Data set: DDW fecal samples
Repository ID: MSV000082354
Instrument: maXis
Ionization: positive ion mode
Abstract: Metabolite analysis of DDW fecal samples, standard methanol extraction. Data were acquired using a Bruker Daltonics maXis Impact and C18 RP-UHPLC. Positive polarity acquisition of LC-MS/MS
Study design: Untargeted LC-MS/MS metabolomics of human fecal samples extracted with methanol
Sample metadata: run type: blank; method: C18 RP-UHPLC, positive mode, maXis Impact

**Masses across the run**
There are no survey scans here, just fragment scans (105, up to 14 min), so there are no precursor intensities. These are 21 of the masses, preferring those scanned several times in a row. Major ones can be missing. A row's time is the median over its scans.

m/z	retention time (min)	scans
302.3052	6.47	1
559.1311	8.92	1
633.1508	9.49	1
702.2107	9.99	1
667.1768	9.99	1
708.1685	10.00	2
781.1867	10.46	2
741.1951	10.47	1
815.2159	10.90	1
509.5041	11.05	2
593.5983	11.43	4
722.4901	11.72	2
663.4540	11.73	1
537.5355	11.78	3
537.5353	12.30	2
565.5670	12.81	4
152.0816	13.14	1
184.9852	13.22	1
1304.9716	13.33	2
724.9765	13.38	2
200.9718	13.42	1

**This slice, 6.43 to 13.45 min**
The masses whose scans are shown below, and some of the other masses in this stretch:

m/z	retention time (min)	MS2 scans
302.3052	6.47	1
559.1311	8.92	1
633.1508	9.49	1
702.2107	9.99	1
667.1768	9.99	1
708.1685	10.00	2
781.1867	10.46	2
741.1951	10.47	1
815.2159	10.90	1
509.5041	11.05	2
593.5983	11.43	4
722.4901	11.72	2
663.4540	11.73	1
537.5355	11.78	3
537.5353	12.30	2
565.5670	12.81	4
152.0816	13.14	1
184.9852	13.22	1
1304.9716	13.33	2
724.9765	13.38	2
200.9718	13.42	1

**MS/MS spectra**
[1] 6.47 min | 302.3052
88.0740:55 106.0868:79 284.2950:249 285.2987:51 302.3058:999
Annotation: C18H40NO2+; most likely C18H39NO2 as [M+H]+. No structure assigned.
Peaks: 106.0868: C4H12NO2+ | 284.2950: C18H38NO+ (H2O lost) | 302.3058: C18H40NO2+ precursor
Possible structures (probability): stearic acid, CCCCCCCCCCCCCCCCCC(=O)O as [M+NH4]+, p=5% | 2,2'-(Tetradecylimino)diethanol, CCCCCCCCCCCCCCN(CCO)CCO as [M+H]+, p=5% | other, p=90%

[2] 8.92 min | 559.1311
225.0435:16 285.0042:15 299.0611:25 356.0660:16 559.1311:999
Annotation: Likely siloxane background ion. This scan alone may not settle the call.

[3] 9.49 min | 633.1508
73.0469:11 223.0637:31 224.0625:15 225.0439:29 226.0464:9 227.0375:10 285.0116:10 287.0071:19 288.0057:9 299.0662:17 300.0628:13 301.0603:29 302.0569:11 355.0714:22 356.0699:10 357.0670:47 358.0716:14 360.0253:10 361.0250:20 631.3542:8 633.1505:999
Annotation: Likely siloxane background ion.

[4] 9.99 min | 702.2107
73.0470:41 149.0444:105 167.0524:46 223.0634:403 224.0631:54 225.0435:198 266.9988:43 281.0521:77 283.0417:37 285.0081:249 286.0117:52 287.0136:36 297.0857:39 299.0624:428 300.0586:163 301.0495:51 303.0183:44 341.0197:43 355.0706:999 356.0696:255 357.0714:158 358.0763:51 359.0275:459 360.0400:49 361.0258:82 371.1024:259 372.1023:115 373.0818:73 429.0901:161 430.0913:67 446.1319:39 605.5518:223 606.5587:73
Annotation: Likely siloxane background ion.

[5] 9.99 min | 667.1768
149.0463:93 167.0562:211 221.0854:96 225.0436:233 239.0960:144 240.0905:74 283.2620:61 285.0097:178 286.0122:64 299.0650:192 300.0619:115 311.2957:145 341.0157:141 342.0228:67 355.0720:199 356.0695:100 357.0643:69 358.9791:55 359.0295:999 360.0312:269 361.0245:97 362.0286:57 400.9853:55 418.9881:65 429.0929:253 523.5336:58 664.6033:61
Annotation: Likely siloxane background ion.

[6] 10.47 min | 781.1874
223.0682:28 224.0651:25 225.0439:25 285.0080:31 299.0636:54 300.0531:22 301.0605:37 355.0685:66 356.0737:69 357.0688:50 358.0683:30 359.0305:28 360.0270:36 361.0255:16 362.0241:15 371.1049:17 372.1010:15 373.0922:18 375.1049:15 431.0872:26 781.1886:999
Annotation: Likely siloxane background ion. This scan alone may not settle the call.

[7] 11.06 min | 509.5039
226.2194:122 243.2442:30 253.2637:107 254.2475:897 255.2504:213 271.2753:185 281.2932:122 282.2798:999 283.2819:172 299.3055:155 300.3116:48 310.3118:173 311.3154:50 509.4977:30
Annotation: Tentatively N-[2-(tetradecanoylamino)ethyl]hexadecanamide, CCCCCCCCCCCCCCCC(=O)NCCNC(=O)CCCCCCCCCCCCC or a related isomer (C32H64N2O2, [M+H]+). Likely class: Fatty Acyls.
Peaks: 253.2637: C16H33N2+ | 254.2475: C16H32NO+ | 271.2753: C16H35N2O+ | 281.2932: C18H37N2+ | 282.2798: C18H36NO+ | 299.3055: C18H39N2O+ | 310.3118: C20H40NO+

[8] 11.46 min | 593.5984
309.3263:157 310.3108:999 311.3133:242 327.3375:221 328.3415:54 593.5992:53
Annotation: [M+H]+ of C38H76N2O2; probably CCCCCCCCCCCCCCCCCC(=O)NCCNC(=O)CCCCCCCCCCCCCCCCC or a near isomer. Likely class: Fatty Acyls.
Peaks: 309.3263: C20H41N2+ | 310.3108: C20H40NO+ | 327.3375: C20H43N2O+ | 593.5992: C38H77N2O2+ precursor

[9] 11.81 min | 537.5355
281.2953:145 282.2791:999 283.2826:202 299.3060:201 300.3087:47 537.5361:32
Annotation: Tentatively N-[2-(hexadecanoylamino)ethyl]hexadecanamide, CCCCCCCCCCCCCCCC(=O)NCCNC(=O)CCCCCCCCCCCCCCC or a related isomer (C34H68N2O2, [M+H]+). Likely class: Fatty Acyls.
Peaks: 281.2953: C18H37N2+ | 282.2791: C18H36NO+ | 299.3060: C18H39N2O+ | 537.5361: C34H69N2O2+ precursor

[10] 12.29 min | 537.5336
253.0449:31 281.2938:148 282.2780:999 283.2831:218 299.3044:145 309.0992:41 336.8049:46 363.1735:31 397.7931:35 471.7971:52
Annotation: Tentatively N-[2-(hexadecanoylamino)ethyl]hexadecanamide, CCCCCCCCCCCCCCCC(=O)NCCNC(=O)CCCCCCCCCCCCCCC or a related isomer (C34H68N2O2, [M+H]+). Likely class: Fatty Acyls.
Peaks: 281.2938: C18H37N2+ | 282.2780: C18H36NO+ | 299.3044: C18H39N2O+

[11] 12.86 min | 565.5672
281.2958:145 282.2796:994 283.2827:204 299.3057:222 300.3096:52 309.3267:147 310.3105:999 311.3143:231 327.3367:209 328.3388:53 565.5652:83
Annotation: [M+H]+ of C36H72N2O2; probably N-[2-(hexadecanoylamino)ethyl]octadecanamide, CCCCCCCCCCCCCCCCCC(=O)NCCNC(=O)CCCCCCCCCCCCCCC or a near isomer. Likely class: Fatty Acyls.
Peaks: 281.2958: C18H37N2+ | 282.2796: C18H36NO+ | 299.3057: C18H39N2O+ | 309.3267: C20H41N2+ | 310.3105: C20H40NO+ | 327.3367: C20H43N2O+ | 565.5652: C36H73N2O2+ precursor

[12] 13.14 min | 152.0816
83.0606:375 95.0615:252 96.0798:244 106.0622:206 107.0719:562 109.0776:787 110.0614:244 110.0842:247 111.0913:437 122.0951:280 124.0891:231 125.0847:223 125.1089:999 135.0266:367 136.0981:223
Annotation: The ion is C7H10N3O+. This scan alone may not settle the call. Some main peaks are unassigned, so the spectrum may be mixed.

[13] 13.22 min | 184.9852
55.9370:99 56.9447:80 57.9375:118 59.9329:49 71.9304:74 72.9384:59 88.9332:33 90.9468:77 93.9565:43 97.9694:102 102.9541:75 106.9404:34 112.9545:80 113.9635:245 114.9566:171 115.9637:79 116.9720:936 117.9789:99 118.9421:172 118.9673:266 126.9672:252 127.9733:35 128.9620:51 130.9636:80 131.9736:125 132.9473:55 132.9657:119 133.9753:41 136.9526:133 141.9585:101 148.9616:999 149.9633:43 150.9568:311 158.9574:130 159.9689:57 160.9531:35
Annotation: Likely inorganic or metal-containing ion.

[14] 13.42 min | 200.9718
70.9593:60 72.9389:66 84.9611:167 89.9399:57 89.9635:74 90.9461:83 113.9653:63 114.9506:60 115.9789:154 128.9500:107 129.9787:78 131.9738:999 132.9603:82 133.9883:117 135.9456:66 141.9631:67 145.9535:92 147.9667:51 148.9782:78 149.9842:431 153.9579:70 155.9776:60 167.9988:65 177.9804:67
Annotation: Likely inorganic or metal-containing ion.

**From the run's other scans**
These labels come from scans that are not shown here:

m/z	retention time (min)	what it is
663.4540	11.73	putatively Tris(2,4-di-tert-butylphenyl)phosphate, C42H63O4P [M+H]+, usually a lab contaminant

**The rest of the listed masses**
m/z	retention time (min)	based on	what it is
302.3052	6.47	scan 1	probably C18H39NO2 [M+H]+
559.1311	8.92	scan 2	probably a siloxane background ion
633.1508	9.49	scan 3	probably a siloxane background ion
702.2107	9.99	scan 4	probably a siloxane background ion
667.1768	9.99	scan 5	probably a siloxane background ion
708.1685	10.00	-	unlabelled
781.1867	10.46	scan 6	probably a siloxane background ion
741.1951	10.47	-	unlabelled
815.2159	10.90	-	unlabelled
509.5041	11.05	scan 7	tentatively N-[2-(tetradecanoylamino)ethyl]hexadecanamide or an isomer, C32H64N2O2 [M+H]+, usually a lab contaminant
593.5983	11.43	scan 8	likely CCCCCCCCCCCCCCCCCC(=O)NCCNC(=O)CCCCCCCCCCCCCCCCC or an isomer, C38H76N2O2 [M+H]+, usually a lab contaminant
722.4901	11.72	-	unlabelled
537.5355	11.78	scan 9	tentatively N-[2-(hexadecanoylamino)ethyl]hexadecanamide or an isomer, C34H68N2O2 [M+H]+, usually a lab contaminant
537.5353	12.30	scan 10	tentatively N-[2-(hexadecanoylamino)ethyl]hexadecanamide or an isomer, C34H68N2O2 [M+H]+, usually a lab contaminant
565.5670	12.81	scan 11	likely N-[2-(hexadecanoylamino)ethyl]octadecanamide or an isomer, C36H72N2O2 [M+H]+, usually a lab contaminant
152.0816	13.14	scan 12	probably C7H10N3O+ (the spectrum may be mixed)
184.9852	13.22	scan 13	probably an inorganic or metal-containing ion
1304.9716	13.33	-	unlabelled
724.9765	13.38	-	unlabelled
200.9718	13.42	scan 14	probably an inorganic or metal-containing ion